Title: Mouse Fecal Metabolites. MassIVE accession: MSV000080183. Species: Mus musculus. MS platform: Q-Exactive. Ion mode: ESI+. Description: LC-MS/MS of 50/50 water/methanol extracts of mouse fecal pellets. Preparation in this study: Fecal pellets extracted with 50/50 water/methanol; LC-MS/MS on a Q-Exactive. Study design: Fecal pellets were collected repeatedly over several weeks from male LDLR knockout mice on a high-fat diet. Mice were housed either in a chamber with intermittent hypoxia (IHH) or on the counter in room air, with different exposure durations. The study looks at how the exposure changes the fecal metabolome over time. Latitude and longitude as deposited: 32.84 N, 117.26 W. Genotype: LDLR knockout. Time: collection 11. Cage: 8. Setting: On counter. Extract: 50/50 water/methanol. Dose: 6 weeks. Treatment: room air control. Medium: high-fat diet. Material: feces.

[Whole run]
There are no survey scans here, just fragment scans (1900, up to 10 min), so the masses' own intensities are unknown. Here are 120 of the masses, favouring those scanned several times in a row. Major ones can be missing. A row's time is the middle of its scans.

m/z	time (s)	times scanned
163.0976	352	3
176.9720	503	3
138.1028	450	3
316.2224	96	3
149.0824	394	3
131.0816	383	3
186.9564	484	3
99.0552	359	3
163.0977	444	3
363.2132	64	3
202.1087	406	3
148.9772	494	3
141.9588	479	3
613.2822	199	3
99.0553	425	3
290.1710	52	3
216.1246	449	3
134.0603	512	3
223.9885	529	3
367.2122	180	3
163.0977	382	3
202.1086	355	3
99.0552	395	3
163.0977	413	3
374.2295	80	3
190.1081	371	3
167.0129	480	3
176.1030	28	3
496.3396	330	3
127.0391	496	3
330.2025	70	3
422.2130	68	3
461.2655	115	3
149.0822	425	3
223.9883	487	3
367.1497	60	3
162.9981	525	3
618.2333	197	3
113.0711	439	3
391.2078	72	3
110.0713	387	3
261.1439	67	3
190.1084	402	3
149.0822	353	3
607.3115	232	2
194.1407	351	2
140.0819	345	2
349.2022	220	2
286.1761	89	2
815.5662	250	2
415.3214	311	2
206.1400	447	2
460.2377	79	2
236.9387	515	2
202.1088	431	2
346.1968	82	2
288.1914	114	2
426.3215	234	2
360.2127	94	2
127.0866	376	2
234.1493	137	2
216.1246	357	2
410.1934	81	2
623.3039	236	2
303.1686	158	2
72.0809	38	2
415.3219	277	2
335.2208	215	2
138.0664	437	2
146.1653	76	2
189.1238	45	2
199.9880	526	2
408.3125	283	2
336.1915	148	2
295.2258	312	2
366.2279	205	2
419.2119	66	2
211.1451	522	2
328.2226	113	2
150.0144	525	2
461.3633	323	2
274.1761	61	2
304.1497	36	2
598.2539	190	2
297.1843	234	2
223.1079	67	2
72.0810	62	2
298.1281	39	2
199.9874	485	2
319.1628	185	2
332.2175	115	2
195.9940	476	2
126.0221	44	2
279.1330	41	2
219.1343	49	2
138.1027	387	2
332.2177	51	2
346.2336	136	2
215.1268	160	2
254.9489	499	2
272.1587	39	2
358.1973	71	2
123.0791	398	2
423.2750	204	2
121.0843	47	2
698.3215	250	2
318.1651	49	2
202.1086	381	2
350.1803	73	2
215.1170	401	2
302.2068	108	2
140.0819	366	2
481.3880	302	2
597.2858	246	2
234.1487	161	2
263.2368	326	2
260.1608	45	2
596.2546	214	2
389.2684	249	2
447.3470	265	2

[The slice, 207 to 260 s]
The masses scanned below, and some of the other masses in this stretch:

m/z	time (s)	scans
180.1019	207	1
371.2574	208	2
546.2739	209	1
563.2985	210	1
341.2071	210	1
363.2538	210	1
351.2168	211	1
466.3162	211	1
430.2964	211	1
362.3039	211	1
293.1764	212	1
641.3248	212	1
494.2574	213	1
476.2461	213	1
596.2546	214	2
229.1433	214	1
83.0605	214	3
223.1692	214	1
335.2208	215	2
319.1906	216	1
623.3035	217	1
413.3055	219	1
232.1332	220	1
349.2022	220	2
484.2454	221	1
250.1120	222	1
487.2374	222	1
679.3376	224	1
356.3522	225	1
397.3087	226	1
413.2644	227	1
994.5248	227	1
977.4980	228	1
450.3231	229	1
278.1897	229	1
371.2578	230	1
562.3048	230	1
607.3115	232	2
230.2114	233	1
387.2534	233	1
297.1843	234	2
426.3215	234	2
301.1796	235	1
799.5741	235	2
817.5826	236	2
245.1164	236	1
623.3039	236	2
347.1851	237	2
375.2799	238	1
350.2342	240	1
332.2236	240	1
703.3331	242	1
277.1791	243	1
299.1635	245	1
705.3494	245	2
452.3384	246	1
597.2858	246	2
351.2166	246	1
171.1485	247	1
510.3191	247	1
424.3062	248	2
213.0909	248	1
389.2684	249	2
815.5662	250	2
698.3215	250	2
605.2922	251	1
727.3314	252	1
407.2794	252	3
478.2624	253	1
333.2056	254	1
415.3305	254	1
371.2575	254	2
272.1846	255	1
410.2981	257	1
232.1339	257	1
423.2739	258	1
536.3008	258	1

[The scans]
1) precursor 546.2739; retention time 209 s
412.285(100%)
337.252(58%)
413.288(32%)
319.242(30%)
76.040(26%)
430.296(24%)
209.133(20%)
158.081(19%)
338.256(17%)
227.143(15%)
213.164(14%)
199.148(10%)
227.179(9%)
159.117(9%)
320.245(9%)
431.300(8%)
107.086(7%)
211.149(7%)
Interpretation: [M+H]+ of C26H43NO9S; a weak lead is CC(CCC(=O)NCC(=O)O)C1CCC2C3C(O)CC4CC(OS(=O)(=O)O)CCC4(C)C3CC(O)C12C or something close to it. Class: Steroids and steroid derivatives.
Structure candidates for C26H43NO9S [M+H]+, most likely first: CC(CCC(=O)NCC(=O)O)C1CCC2C3C(O)CC4CC(OS(=O)(=O)O)CCC4(C)C3CC(O)C12C (0.20); CC(CCC(=O)NCC(=O)O)C1CCC2C3C(OS(=O)(=O)O)CC4CC(O)CCC4(C)C3CC(O)C12C (0.06); other (0.74)
Annotated peaks: 430.296 = C23H44NO4S+ (loss of C3O5); 412.285 = C23H40O6+•; 337.252 = C24H33O+; 319.242 = C24H31+; 227.179 = C17H23+; 227.143 = C16H19O+; 213.164 = C16H21+; 211.149 = C16H19+; 209.133 = C16H17+; 199.148 = C15H19+; 159.117 = C12H15+; 158.081 = C7H12NO3+; 107.086 = C8H11+; 76.040 = C2H6NO2+

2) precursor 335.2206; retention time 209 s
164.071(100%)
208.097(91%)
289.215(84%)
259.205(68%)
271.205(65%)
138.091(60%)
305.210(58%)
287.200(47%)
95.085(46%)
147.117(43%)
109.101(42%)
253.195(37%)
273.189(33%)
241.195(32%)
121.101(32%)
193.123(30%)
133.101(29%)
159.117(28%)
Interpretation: C20H31O4+; most likely C20H30O4 as [M+H]+. No structure assigned.
Annotated peaks: 305.210 = C19H29O3+ (loss of CH2O); 289.215 = C19H29O2+ (loss of CH2O2); 287.200 = C19H27O2+ (loss of CH4O2); 271.205 = C19H27O+ (loss of CH2O2 + H2O); 259.205 = C18H27O+ (loss of C2H4O3); 253.195 = C19H25+; 241.195 = C18H25+ (loss of C2H6O4); 193.123 = C12H17O2+ (loss of C8H14O2); 159.117 = C12H15+ (loss of C8H16O4); 147.117 = C11H15+ (loss of C9H16O4); 133.101 = C10H13+; 121.101 = C9H13+; 109.101 = C8H13+; 95.085 = C7H11+

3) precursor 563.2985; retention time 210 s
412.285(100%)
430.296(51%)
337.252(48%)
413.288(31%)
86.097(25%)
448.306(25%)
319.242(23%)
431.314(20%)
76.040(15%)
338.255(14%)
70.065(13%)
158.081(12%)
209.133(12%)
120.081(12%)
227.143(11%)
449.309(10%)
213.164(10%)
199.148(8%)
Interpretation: Elutes with scan 1, and together they fit one molecule, C26H43NO9S, as [M+H]+ there and [M+NH4]+ here. [M+NH4]+ of C26H43NO9S; a weak lead is CC(CCC(=O)NCC(=O)O)C1CCC2C3C(O)CC4CC(OS(=O)(=O)O)CCC4(C)C3CC(O)C12C or something close to it. Class: Steroids and steroid derivatives.
Structure candidates for C26H43NO9S [M+NH4]+, most likely first: CC(CCC(=O)NCC(=O)O)C1CCC2C3C(O)CC4CC(OS(=O)(=O)O)CCC4(C)C3CC(O)C12C (0.27); CC(CCC(=O)NCC(=O)O)C1CCC2C3C(OS(=O)(=O)O)CC4CC(O)CCC4(C)C3CC(O)C12C (0.08); other (0.65)
Annotated peaks: 431.314 = C22H43N2O6+ (loss of C4H4O3S); 430.296 = C23H44NO4S+ (loss of C3H3NO5); 412.285 = C23H40O6+•; 227.143 = C16H19O+; 213.164 = C16H21+; 199.148 = C15H19+; 158.081 = C7H12NO3+; 120.081 = C8H10N+; 86.097 = C5H12N+; 76.040 = C2H6NO2+; 70.065 = C4H8N+

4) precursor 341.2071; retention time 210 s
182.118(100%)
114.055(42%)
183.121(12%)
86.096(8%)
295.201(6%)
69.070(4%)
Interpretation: C17H29N2O5+; most likely C17H28N2O5 as [M+H]+. No structure assigned. Class: Carboxylic acids and derivatives. This scan alone may not settle the call.
Annotated peaks: 295.201 = C16H27N2O3+ (loss of CH2O2); 182.118 = C10H16NO2+ (loss of C7H13NO3); 114.055 = C5H8NO2+; 86.096 = C5H12N+; 69.070 = C5H9+

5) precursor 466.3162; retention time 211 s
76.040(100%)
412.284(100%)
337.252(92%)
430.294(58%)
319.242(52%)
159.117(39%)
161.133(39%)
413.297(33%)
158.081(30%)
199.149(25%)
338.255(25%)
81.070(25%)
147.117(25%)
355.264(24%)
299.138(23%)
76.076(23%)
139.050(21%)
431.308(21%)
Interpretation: Tentatively glycohyocholic acid, CC(CCC(=O)NCC(=O)O)C1CCC2C3C(O)C(O)C4CC(O)CCC4(C)C3CCC12C (C26H43NO6, [M+H]+). Class: Steroids and steroid derivatives.
Structure candidates for C26H43NO6 [M+H]+, most likely first: glycohyocholic acid, CC(CCC(=O)NCC(=O)O)C1CCC2C3C(O)C(O)C4CC(O)CCC4(C)C3CCC12C (0.67); other (0.33)
Annotated peaks: 430.294 = C26H40NO4+ (loss of 2 H2O); 412.284 = C26H38NO3+ (loss of 3 H2O); 355.264 = C24H35O2+; 337.252 = C24H33O+; 319.242 = C24H31+; 299.138 = C14H21NO6+•; 199.149 = C15H19+; 161.133 = C12H17+; 159.117 = C12H15+; 158.081 = C7H12NO3+; 147.117 = C11H15+; 81.070 = C6H9+; 76.076 = C3H10NO+; 76.040 = C2H6NO2+

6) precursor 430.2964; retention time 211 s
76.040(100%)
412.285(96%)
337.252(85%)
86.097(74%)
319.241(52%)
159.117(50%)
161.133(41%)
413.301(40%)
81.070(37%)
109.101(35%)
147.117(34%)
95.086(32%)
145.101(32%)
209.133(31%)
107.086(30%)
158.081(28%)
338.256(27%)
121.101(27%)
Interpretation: Elutes with scan 5, and the two masses fit one molecule, C26H43NO6, as [M+H]+ there and [M+H-2H2O]+ here. The ion is then C26H40NO4+.
Annotated peaks: 412.285 = C26H38NO3+ (loss of H2O); 337.252 = C24H33O+ (loss of C2H7NO3); 319.241 = C24H31+; 209.133 = C16H17+; 161.133 = C12H17+; 159.117 = C12H15+; 158.081 = C7H12NO3+; 147.117 = C11H15+; 145.101 = C11H13+; 121.101 = C9H13+; 109.101 = C8H13+; 107.086 = C8H11+; 95.086 = C7H11+; 86.097 = C5H12N+; 81.070 = C6H9+; 76.040 = C2H6NO2+

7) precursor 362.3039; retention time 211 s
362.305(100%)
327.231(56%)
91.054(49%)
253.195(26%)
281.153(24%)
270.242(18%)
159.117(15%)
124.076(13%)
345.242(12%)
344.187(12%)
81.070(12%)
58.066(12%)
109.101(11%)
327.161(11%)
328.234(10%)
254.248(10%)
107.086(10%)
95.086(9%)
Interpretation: Ion formula C23H40NO2+; adduct and structure open.
Annotated peaks: 362.305 = precursor; 270.242 = C16H32NO2+ (loss of C7H8); 254.248 = C16H32NO+ (loss of C7H8O); 159.117 = C12H15+; 124.076 = C7H10NO+; 109.101 = C8H13+; 107.086 = C8H11+; 95.086 = C7H11+; 91.054 = C7H7+; 81.070 = C6H9+; 58.066 = C3H8N+

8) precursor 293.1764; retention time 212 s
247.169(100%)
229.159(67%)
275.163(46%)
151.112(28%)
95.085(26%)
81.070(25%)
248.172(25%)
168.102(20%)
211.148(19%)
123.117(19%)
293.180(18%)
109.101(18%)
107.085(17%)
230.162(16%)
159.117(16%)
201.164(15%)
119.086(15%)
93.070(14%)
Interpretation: Ion formula C17H25O4+; adduct and structure open. This scan alone may not settle the call.
Annotated peaks: 275.163 = C17H23O3+ (loss of H2O); 247.169 = C16H23O2+ (loss of CH2O2); 229.159 = C16H21O+ (loss of CH2O2 + H2O); 211.148 = C16H19+; 201.164 = C15H21+ (loss of C2H4O4); 159.117 = C12H15+ (loss of C5H10O4); 151.112 = C10H15O+ (loss of C7H10O3); 123.117 = C9H15+ (loss of C8H10O4); 119.086 = C9H11+ (loss of C8H14O4); 109.101 = C8H13+ (loss of C9H12O4); 107.085 = C8H11+ (loss of C9H14O4); 95.085 = C7H11+ (loss of C10H14O4); 93.070 = C7H9+; 81.070 = C6H9+

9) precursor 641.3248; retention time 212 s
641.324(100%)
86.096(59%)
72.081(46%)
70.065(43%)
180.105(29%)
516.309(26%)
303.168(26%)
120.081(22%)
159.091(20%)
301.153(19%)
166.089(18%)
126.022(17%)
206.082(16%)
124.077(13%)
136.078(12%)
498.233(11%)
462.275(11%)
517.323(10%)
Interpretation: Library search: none. Formula: undetermined. Small ions: 159.091 C10H11N2+, 120.081 C8H10N+, 86.096 C5H12N+, 72.081 C4H10N+, 70.065 C4H8N+. Often a marker: 159.091 (tryptophan immonium), 120.081 (phenylalanine immonium), 86.096 (leucine or isoleucine immonium); isomers are possible.

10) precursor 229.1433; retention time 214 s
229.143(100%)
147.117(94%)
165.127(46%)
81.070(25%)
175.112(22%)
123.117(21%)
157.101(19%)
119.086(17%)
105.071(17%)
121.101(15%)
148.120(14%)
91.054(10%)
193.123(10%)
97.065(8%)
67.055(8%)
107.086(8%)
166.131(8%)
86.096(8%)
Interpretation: Probably FA 12:2;O2, C12H20O4, as [M+H]+.
Annotated peaks: 229.143 = precursor; 193.123 = C12H17O2+ (loss of 2 H2O); 175.112 = C12H15O+ (loss of 3 H2O); 165.127 = C11H17O+ (loss of CH2O2 + H2O); 157.101 = C12H13+; 147.117 = C11H15+; 123.117 = C9H15+ (loss of C3H6O4); 121.101 = C9H13+ (loss of C3H8O4); 119.086 = C9H11+; 107.086 = C8H11+ (loss of C4H10O4); 105.071 = C8H9+; 97.065 = C6H9O+ (loss of C6H12O3); 91.054 = C7H7+; 81.070 = C6H9+ (loss of C6H12O4); 67.055 = C5H7+ (loss of C7H14O4)

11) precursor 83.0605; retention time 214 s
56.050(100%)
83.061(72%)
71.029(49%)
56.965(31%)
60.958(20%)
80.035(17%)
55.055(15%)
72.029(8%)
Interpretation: Ion formula C4H7N2+; adduct and structure open. This scan alone may not settle the call.

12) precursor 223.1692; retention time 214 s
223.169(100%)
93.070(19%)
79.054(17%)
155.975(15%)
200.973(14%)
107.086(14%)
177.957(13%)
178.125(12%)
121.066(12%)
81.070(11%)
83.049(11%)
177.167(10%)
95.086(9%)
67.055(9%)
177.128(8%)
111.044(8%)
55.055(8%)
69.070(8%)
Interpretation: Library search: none. Formula: undetermined. Precursor loses C2H6O to 177.128. Small ions: 107.086 C8H11+, 95.086 C7H11+, 93.070 C7H9+, 81.070 C6H9+, 79.054 C6H7+, 69.070 C5H9+, 67.055 C5H7+, 55.055 C4H7+.

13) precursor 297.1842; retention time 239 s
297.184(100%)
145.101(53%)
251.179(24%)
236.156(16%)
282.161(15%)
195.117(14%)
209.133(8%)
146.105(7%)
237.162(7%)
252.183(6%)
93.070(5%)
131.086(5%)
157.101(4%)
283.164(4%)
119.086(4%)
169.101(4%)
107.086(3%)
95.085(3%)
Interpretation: Ion formula C20H25O2+; adduct and structure open. Class: Prenol lipids.
Annotated peaks: 297.184 = precursor; 282.161 = C19H22O2+•; 251.179 = C19H23+ (loss of CH2O2); 236.156 = C18H20+•; 209.133 = C16H17+ (loss of C4H8O2); 195.117 = C15H15+ (loss of C5H10O2); 169.101 = C13H13+ (loss of C7H12O2); 157.101 = C12H13+ (loss of C8H12O2); 145.101 = C11H13+ (loss of C9H12O2); 131.086 = C10H11+ (loss of C10H14O2); 119.086 = C9H11+ (loss of C11H14O2); 107.086 = C8H11+ (loss of C12H14O2); 95.085 = C7H11+; 93.070 = C7H9+

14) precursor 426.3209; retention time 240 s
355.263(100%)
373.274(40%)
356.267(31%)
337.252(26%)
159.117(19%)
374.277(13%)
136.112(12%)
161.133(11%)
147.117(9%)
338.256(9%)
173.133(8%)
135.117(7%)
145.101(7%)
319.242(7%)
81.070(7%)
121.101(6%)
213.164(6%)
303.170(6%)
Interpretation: cholic acid, CC(CCC(=O)O)C1CCC2C3C(O)CC4CC(O)CCC4(C)C3CC(O)C12C or a close isomer (C24H40O5, [M+NH4]+). Class: Steroids and steroid derivatives.
Structure candidates for C24H40O5 [M+NH4]+, most likely first: cholic acid, CC(CCC(=O)O)C1CCC2C3C(O)CC4CC(O)CCC4(C)C3CC(O)C12C (0.44); Muricholic acid, CC(CCC(=O)O)C1CCC2C3C(O)C(O)C4CC(O)CCC4(C)C3CCC12C (0.10); CC(CCC(=O)O)C1C(O)CC2C3C(O)CC4CCCCC4(C)C3CC(O)C21C (0.07); CC(CCC(=O)O)C1CC(O)C2C3CCC4CC(O)CCC4(C)C3C(O)CC12C (0.05); 1,3,12-Trihydroxycholan-24-oic acid, CC(CCC(=O)O)C1CCC2C3CCC4CC(O)CC(O)C4(C)C3CC(O)C12C (0.04); other (0.30)
Annotated peaks: 373.274 = C24H37O3+ (loss of 2 H2O + NH3); 355.263 = C24H35O2+; 337.252 = C24H33O+; 213.164 = C16H21+; 173.133 = C13H17+; 161.133 = C12H17+; 159.117 = C12H15+; 147.117 = C11H15+; 145.101 = C11H13+; 135.117 = C10H15+; 121.101 = C9H13+; 81.070 = C6H9+

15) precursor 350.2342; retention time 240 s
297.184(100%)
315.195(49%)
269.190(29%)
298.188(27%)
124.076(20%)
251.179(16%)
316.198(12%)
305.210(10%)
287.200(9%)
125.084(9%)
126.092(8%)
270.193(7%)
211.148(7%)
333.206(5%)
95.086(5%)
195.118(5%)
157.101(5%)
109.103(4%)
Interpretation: Ion formula C20H32NO4+; adduct and structure open.
Annotated peaks: 333.206 = C20H29O4+ (loss of NH3); 315.195 = C20H27O3+ (loss of H2O + NH3); 305.210 = C19H29O3+ (loss of CH3NO); 297.184 = C20H25O2+ (loss of 2 H2O + NH3); 287.200 = C19H27O2+ (loss of CH5NO2); 269.190 = C19H25O+; 251.179 = C19H23+; 157.101 = C12H13+ (loss of C8H19NO4); 95.086 = C7H11+

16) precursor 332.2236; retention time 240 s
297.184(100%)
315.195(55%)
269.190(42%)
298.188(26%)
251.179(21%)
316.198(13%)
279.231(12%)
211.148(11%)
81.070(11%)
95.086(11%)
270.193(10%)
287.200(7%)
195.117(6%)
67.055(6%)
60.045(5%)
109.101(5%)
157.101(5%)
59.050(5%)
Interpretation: C20H30NO3+; most likely C20H26O3 as [M+NH4]+. No structure assigned.
Annotated peaks: 315.195 = C20H27O3+ (loss of NH3); 297.184 = C20H25O2+ (loss of H2O + NH3); 287.200 = C19H27O2+ (loss of CH3NO); 269.190 = C19H25O+ (loss of CH5NO2); 251.179 = C19H23+; 211.148 = C16H19+ (loss of C4H11NO3); 157.101 = C12H13+ (loss of C8H17NO3); 109.101 = C8H13+; 95.086 = C7H11+; 81.070 = C6H9+; 67.055 = C5H7+; 59.050 = C3H7O+

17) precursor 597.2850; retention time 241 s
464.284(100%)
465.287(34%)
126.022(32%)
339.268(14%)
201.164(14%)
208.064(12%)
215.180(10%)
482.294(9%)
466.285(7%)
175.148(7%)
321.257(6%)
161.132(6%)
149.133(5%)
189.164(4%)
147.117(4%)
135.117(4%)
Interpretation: Taurochenodeoxycholic acid 3-sulfate, CC(CCC(=O)NCCS(=O)(=O)O)C1CCC2C3C(O)CC4CC(OS(=O)(=O)O)CCC4(C)C3CCC12C or a close isomer (C26H45NO9S2, [M+NH4]+). Class: Steroids and steroid derivatives.
Structure candidates for C26H45NO9S2 [M+NH4]+, most likely first: Taurochenodeoxycholic acid 3-sulfate, CC(CCC(=O)NCCS(=O)(=O)O)C1CCC2C3C(O)CC4CC(OS(=O)(=O)O)CCC4(C)C3CCC12C (0.38); Taurochenodeoxycholic acid 7-sulfate, CC(CCC(=O)NCCS(=O)(=O)O)C1CCC2C3C(OS(=O)(=O)O)CC4CC(O)CCC4(C)C3CCC12C (0.12); taurodeoxycholic acid 3-sulfate, CC(CCC(=O)NCCS(=O)(=O)O)C1CCC2C3CCC4CC(OS(=O)(=O)O)CCC4(C)C3CC(O)C12C (0.09); other (0.41)
Annotated peaks: 482.294 = C23H48NO5S2+ (loss of C3HNO4); 466.285 = C22H44NO7S+ (loss of C4H5NO2S); 339.268 = C24H35O+; 215.180 = C16H23+; 208.064 = C7H14NO4S+; 201.164 = C15H21+; 189.164 = C14H21+; 175.148 = C13H19+; 161.132 = C12H17+; 149.133 = C11H17+; 147.117 = C11H15+; 135.117 = C10H15+; 126.022 = C2H8NO3S+

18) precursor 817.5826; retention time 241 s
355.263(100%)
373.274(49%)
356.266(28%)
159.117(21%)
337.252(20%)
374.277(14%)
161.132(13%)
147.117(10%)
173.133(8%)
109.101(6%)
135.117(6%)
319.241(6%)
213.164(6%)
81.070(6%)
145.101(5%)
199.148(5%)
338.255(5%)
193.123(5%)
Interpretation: Appears at about the same time as scan 14, and together they fit one molecule, C24H40O5, as [M+NH4]+ there and [2M+H]+ here. That would make the ion C48H81O10+.
Annotated peaks: 373.274 = C24H37O3+; 355.263 = C24H35O2+; 337.252 = C24H33O+; 319.241 = C24H31+; 213.164 = C16H21+; 199.148 = C15H19+; 193.123 = C12H17O2+; 173.133 = C13H17+; 161.132 = C12H17+; 159.117 = C12H15+; 147.117 = C11H15+; 145.101 = C11H13+; 135.117 = C10H15+; 109.101 = C8H13+; 81.070 = C6H9+

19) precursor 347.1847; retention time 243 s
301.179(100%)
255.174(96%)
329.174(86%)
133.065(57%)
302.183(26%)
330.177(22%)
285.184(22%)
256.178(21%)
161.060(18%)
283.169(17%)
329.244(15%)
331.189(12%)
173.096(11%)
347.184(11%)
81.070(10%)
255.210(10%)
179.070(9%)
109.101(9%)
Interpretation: Ion formula C20H27O5+; adduct and structure open.
Annotated peaks: 347.184 = precursor; 329.174 = C20H25O4+ (loss of H2O); 301.179 = C19H25O3+ (loss of CH2O2); 285.184 = C19H25O2+ (loss of CH2O3); 283.169 = C19H23O2+ (loss of CH2O2 + H2O); 255.174 = C18H23O+ (loss of C2H4O4); 179.070 = C10H11O3+ (loss of C10H16O2); 173.096 = C12H13O+ (loss of C8H14O4); 161.060 = C10H9O2+ (loss of C10H18O3); 133.065 = C9H9O+; 109.101 = C8H13+; 81.070 = C6H9+

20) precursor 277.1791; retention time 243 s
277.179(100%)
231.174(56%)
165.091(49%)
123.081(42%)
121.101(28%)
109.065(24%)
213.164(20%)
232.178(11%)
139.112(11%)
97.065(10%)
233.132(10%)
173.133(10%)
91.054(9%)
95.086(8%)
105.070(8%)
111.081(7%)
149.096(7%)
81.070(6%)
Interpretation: Ion formula C17H25O3+; adduct and structure open.
Annotated peaks: 277.179 = precursor; 231.174 = C16H23O+ (loss of CH2O2); 213.164 = C16H21+ (loss of CH2O2 + H2O); 173.133 = C13H17+ (loss of C4H8O3); 165.091 = C10H13O2+ (loss of C7H12O); 149.096 = C10H13O+ (loss of C7H12O2); 139.112 = C9H15O+ (loss of C8H10O2); 123.081 = C8H11O+ (loss of C9H14O2); 121.101 = C9H13+ (loss of C8H12O3); 111.081 = C7H11O+ (loss of C10H14O2); 109.065 = C7H9O+ (loss of C10H16O2); 105.070 = C8H9+ (loss of C9H16O3); 97.065 = C6H9O+ (loss of C11H16O2); 95.086 = C7H11+ (loss of C10H14O3); 91.054 = C7H7+ (loss of C10H18O3); 81.070 = C6H9+ (loss of C11H16O3)

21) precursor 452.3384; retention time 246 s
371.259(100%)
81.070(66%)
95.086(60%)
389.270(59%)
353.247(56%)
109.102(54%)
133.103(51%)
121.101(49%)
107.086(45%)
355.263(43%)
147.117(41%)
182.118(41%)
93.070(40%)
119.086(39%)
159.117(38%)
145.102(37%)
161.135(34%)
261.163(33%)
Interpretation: Ion formula C26H46NO5+; adduct and structure open.
Annotated peaks: 389.270 = C24H37O4+; 371.259 = C24H35O3+; 355.263 = C24H35O2+; 353.247 = C24H33O2+; 182.118 = C10H16NO2+; 159.117 = C12H15+; 147.117 = C11H15+; 145.102 = C11H13+; 121.101 = C9H13+; 119.086 = C9H11+; 109.102 = C8H13+; 107.086 = C8H11+; 95.086 = C7H11+; 93.070 = C7H9+; 81.070 = C6H9+

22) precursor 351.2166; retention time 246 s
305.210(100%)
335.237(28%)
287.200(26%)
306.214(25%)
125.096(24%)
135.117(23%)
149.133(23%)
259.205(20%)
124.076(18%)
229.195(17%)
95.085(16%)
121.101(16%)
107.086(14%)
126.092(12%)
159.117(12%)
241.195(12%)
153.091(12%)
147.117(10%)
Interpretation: C20H31O5+; most likely C20H30O5 as [M+H]+. No structure assigned.
Annotated peaks: 305.210 = C19H29O3+ (loss of CH2O2); 287.200 = C19H27O2+ (loss of CH2O2 + H2O); 259.205 = C18H27O+ (loss of C2H4O4); 241.195 = C18H25+ (loss of C2H6O5); 229.195 = C17H25+ (loss of C3H6O5); 159.117 = C12H15+ (loss of C8H16O5); 153.091 = C9H13O2+ (loss of C11H18O3); 149.133 = C11H17+; 147.117 = C11H15+; 135.117 = C10H15+; 125.096 = C8H13O+; 121.101 = C9H13+; 107.086 = C8H11+; 95.085 = C7H11+

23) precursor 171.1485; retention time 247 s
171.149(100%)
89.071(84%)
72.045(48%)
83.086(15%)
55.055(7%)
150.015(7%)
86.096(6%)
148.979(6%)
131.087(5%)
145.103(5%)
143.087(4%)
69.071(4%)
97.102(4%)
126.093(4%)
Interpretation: C9H19N2O+; most likely C9H18N2O as [M+H]+. No structure assigned.
Structure candidates for C9H18N2O [M+H]+, most likely first: 3-Cyclohexyl-1,1-dimethylurea, CN(C)C(=O)NC1CCCCC1 (0.18); other (0.82)
Annotated peaks: 171.149 = precursor; 97.102 = C7H13+ (loss of C2H6N2O); 89.071 = C3H9N2O+ (loss of C6H10); 86.096 = C5H12N+ (loss of C4H7NO); 83.086 = C6H11+ (loss of C3H8N2O); 72.045 = C3H6NO+ (loss of C6H13N); 69.071 = C5H9+ (loss of C4H10N2O); 55.055 = C4H7+ (loss of C5H12N2O)

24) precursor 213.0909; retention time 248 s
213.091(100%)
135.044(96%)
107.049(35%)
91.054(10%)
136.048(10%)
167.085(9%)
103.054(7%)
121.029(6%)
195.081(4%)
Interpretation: Ion formula C14H13O2+; adduct and structure open.
Annotated peaks: 213.091 = precursor; 195.081 = C14H11O+ (loss of H2O); 167.085 = C13H11+ (loss of CH2O2); 135.044 = C8H7O2+ (loss of C6H6); 121.029 = C7H5O2+ (loss of C7H8); 107.049 = C7H7O+ (loss of C7H6O); 103.054 = C8H7+ (loss of C6H6O2); 91.054 = C7H7+ (loss of C7H6O2)

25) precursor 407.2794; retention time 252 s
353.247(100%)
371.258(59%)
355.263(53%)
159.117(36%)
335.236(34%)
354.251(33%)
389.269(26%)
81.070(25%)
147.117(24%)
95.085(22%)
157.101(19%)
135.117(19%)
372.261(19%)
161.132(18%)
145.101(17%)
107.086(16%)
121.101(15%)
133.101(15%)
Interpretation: [M+H]+ of C24H38O5; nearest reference CC(CCC(=O)O)C1CCC2C3C(=O)C(O)C4CC(O)CCC4(C)C3CCC12C, or a close isomer.
Annotated peaks: 389.269 = C24H37O4+ (loss of H2O); 371.258 = C24H35O3+ (loss of 2 H2O); 353.247 = C24H33O2+ (loss of 3 H2O); 335.236 = C24H31O+; 161.132 = C12H17+; 159.117 = C12H15+; 157.101 = C12H13+; 147.117 = C11H15+; 145.101 = C11H13+; 135.117 = C10H15+; 133.101 = C10H13+; 121.101 = C9H13+; 107.086 = C8H11+; 95.085 = C7H11+; 81.070 = C6H9+

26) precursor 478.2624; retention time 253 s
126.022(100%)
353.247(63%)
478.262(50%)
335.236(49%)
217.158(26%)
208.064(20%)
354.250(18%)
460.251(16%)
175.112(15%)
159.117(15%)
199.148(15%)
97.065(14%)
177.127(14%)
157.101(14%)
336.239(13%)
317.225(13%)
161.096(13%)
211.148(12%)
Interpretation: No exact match. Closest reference: taurohyocholic acid, CC(CCC(=O)NCCS(=O)(=O)O)C1CCC2C3C(O)C(O)C4CC(O)CCC4(C)C3CCC12C ([M+H-2H2O]+ 480.2778), shifted by -2.0157 (-H2). 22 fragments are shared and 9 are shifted. That gives C26H40NO5S+. The scaffold is a hypothesis.
Annotated peaks: 478.262 = precursor; 460.251 = C26H38NO4S+ (loss of H2O); 353.247 = C24H33O2+ (loss of C2H7NO3S); 335.236 = C24H31O+; 317.225 = C24H29+; 211.148 = C16H19+; 208.064 = C7H14NO4S+; 199.148 = C15H19+; 177.127 = C12H17O+; 175.112 = C12H15O+; 161.096 = C11H13O+; 159.117 = C12H15+; 157.101 = C12H13+; 126.022 = C2H8NO3S+

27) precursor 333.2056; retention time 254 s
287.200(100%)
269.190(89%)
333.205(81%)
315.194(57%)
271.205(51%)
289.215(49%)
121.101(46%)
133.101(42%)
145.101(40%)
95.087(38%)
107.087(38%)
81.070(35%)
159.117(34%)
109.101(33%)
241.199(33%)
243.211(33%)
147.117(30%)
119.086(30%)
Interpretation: C20H29O4+; most likely C20H28O4 as [M+H]+. No structure assigned.
Annotated peaks: 333.205 = precursor; 315.194 = C20H27O3+ (loss of H2O); 289.215 = C19H29O2+ (loss of CO2); 287.200 = C19H27O2+ (loss of CH2O2); 271.205 = C19H27O+ (loss of CH2O3); 269.190 = C19H25O+ (loss of CH2O2 + H2O); 243.211 = C18H27+ (loss of C2H2O4); 159.117 = C12H15+ (loss of C8H14O4); 147.117 = C11H15+ (loss of C9H14O4); 145.101 = C11H13+ (loss of C9H16O4); 133.101 = C10H13+; 121.101 = C9H13+; 119.086 = C9H11+; 109.101 = C8H13+; 107.087 = C8H11+; 95.087 = C7H11+; 81.070 = C6H9+

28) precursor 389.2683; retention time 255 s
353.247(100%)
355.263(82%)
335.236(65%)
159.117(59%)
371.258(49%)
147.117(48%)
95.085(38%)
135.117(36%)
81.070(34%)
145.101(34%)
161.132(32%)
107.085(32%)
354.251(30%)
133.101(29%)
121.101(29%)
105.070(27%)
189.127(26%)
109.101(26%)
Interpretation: Elutes with scan 25, and the two masses fit one molecule, C24H38O5, as [M+H]+ there and [M+H-H2O]+ here. That would make the ion C24H37O4+.
Annotated peaks: 371.258 = C24H35O3+ (loss of H2O); 353.247 = C24H33O2+ (loss of 2 H2O); 335.236 = C24H31O+ (loss of 3 H2O); 189.127 = C13H17O+; 161.132 = C12H17+; 159.117 = C12H15+; 147.117 = C11H15+; 145.101 = C11H13+; 135.117 = C10H15+; 133.101 = C10H13+; 121.101 = C9H13+; 109.101 = C8H13+; 107.085 = C8H11+; 105.070 = C8H9+; 95.085 = C7H11+; 81.070 = C6H9+

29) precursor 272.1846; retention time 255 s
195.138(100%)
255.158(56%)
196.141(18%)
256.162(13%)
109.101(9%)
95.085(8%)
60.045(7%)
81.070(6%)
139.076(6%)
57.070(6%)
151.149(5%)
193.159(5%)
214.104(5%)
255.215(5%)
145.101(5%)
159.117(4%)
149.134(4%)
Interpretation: C14H26NO4+; most likely C14H22O4 as [M+NH4]+. No structure assigned.
Structure candidates for C14H22O4 [M+NH4]+, most likely first: CCC1(C(C)C)OC(=O)C(=C(C)OC(C)=O)C1C (0.16); CC(C)(C)CC(C)(C)C1=CC(=O)OC1CC(=O)O (0.06); CCC1(CC)OC(=O)C(=C(C)OC(C)=O)C1(C)C (0.05); other (0.73)
Annotated peaks: 255.158 = C14H23O4+ (loss of NH3); 195.138 = C12H19O2+ (loss of C2H7NO2); 193.159 = C13H21O+ (loss of CH5NO3); 159.117 = C12H15+; 151.149 = C11H19+ (loss of C3H7NO4); 145.101 = C11H13+; 139.076 = C8H11O2+ (loss of C6H15NO2); 109.101 = C8H13+ (loss of C6H13NO4); 95.085 = C7H11+ (loss of C7H15NO4); 81.070 = C6H9+ (loss of C8H17NO4); 57.070 = C4H9+

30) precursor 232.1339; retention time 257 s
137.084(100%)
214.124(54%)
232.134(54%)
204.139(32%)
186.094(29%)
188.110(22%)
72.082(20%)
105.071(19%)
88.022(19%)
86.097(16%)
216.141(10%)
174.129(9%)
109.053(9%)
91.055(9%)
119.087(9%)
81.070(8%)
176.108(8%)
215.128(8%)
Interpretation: C14H18NO2+; most likely C14H17NO2 as [M+H]+. No structure assigned.
Annotated peaks: 232.134 = precursor; 214.124 = C14H16NO+ (loss of H2O); 204.139 = C13H18NO+ (loss of CO); 176.108 = C11H14NO+ (loss of C3H4O); 174.129 = C12H16N+ (loss of C2H2O2); 137.084 = C8H11NO+•; 119.087 = C9H11+ (loss of C5H7NO2); 105.071 = C8H9+ (loss of C6H9NO2); 91.055 = C7H7+ (loss of C7H11NO2); 86.097 = C5H12N+ (loss of C9H6O2); 81.070 = C6H9+ (loss of C8H9NO2); 72.082 = C4H10N+ (loss of C10H8O2)

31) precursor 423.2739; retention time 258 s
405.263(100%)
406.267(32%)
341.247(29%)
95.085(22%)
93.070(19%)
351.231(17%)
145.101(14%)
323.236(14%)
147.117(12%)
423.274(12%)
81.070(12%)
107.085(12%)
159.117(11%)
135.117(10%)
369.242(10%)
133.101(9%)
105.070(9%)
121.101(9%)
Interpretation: C24H39O6+; most likely C24H38O6 as [M+H]+. No structure assigned.
Annotated peaks: 423.274 = precursor; 405.263 = C24H37O5+ (loss of H2O); 369.242 = C24H33O3+ (loss of 3 H2O); 351.231 = C24H31O2+; 341.247 = C23H33O2+; 323.236 = C23H31O+; 159.117 = C12H15+; 147.117 = C11H15+; 145.101 = C11H13+; 135.117 = C10H15+; 133.101 = C10H13+; 121.101 = C9H13+; 107.085 = C8H11+; 105.070 = C8H9+; 95.085 = C7H11+; 93.070 = C7H9+; 81.070 = C6H9+

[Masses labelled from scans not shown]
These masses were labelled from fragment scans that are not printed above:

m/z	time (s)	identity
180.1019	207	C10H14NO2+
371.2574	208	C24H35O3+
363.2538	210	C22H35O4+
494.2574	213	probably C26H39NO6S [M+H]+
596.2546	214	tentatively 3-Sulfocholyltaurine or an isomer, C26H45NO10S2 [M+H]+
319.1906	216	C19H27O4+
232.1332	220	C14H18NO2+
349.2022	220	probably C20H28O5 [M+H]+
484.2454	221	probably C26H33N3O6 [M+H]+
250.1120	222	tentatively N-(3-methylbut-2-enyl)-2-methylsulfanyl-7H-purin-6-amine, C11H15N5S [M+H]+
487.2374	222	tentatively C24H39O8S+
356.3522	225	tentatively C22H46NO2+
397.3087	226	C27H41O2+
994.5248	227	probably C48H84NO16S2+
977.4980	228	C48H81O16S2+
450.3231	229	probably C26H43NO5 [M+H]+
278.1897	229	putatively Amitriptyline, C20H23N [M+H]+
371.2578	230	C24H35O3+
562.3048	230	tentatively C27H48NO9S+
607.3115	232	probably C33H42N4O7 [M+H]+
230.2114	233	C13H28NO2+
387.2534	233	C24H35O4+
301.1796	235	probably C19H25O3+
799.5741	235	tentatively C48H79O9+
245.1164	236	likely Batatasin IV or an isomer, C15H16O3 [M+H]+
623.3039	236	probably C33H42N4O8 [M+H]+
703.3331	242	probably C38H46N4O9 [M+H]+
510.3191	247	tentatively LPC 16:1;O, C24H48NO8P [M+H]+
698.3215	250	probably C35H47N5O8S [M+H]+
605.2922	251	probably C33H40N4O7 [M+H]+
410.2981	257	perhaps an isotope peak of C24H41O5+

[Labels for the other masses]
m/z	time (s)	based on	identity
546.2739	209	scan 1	tentatively CC(CCC(=O)NCC(=O)O)C1CCC2C3C(O)CC4CC(OS(=O)(=O)O)CCC4(C)C3CC(O)C12C or an isomer, C26H43NO9S [M+H]+
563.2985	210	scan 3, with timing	probably [M+NH4]+ of the molecule that gives 546.2739 (C26H43NO9S)
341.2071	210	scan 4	probably C17H28N2O5 [M+H]+
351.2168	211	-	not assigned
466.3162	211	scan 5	tentatively glycohyocholic acid, C26H43NO6 [M+H]+
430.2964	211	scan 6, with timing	probably [M+H-2H2O]+ of the molecule that gives 466.3162 (tentatively glycohyocholic acid)
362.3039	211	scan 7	C23H40NO2+
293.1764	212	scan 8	probably C17H25O4+
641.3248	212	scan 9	not assigned
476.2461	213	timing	probably [M+H-H2O]+ of the molecule that gives 494.2574 (C26H39NO6S)
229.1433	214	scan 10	likely FA 12:2;O2, C12H20O4 [M+H]+
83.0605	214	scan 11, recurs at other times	probably C4H7N2+ (perhaps background, or a peak's tail)
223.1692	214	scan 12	not assigned
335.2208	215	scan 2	probably C20H30O4 [M+H]+
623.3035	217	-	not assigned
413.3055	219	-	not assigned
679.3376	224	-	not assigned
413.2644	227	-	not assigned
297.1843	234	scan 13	C20H25O2+
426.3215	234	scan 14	cholic acid or an isomer, C24H40O5 [M+NH4]+
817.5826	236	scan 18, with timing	probably [2M+H]+ of the molecule that gives 426.3215 (cholic acid or an isomer)
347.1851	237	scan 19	C20H27O5+
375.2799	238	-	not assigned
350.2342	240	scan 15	C20H32NO4+
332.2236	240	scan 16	probably C20H26O3 [M+NH4]+
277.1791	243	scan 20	C17H25O3+
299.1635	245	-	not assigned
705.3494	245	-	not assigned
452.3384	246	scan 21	C26H46NO5+
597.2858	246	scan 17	Taurochenodeoxycholic acid 3-sulfate or an isomer, C26H45NO9S2 [M+NH4]+
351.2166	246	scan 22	probably C20H30O5 [M+H]+
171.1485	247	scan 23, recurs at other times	probably C9H18N2O [M+H]+ (perhaps background, or a peak's tail)
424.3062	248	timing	probably [M+NH4]+ of the molecule that gives 407.2794 (C24H38O5)
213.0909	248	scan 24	C14H13O2+
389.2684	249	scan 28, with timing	probably [M+H-H2O]+ of the molecule that gives 407.2794 (C24H38O5)
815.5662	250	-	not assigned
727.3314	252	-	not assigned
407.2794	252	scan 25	tentatively CC(CCC(=O)O)C1CCC2C3C(=O)C(O)C4CC(O)CCC4(C)C3CCC12C or an isomer, C24H38O5 [M+H]+
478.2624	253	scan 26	C26H40NO5S+
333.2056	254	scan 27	probably C20H28O4 [M+H]+
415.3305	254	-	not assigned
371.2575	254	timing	probably [M+H-2H2O]+ of the molecule that gives 407.2794 (C24H38O5)
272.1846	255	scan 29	probably C14H22O4 [M+NH4]+
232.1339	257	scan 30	probably C14H17NO2 [M+H]+
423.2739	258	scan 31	probably C24H38O6 [M+H]+
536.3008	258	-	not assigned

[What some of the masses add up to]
- At 209 s, 2 masses probably come from one molecule, tentatively CC(CCC(=O)NCC(=O)O)C1CCC2C3C(O)CC4CC(OS(=O)(=O)O)CCC4(C)C3CC(O)C12C or an isomer (C26H43NO9S): 546.2739 [M+H]+ and 563.2985 [M+NH4]+.
- At 211 s, 2 masses probably come from one molecule, tentatively glycohyocholic acid (C26H43NO6): 466.3162 [M+H]+ and 430.2964 [M+H-2H2O]+.
- At 213 s, 2 masses probably come from one molecule, C26H39NO6S: 494.2574 [M+H]+ and 476.2461 [M+H-H2O]+.
- At 234 s, 2 masses probably come from one molecule, cholic acid or an isomer (C24H40O5): 426.3215 [M+NH4]+ and 817.5826 [2M+H]+.
- At 252 s, 4 masses probably come from one molecule, tentatively CC(CCC(=O)O)C1CCC2C3C(=O)C(O)C4CC(O)CCC4(C)C3CCC12C or an isomer (C24H38O5): 407.2794 [M+H]+, 424.3062 [M+NH4]+, 389.2684 [M+H-H2O]+ and 371.2575 [M+H-2H2O]+.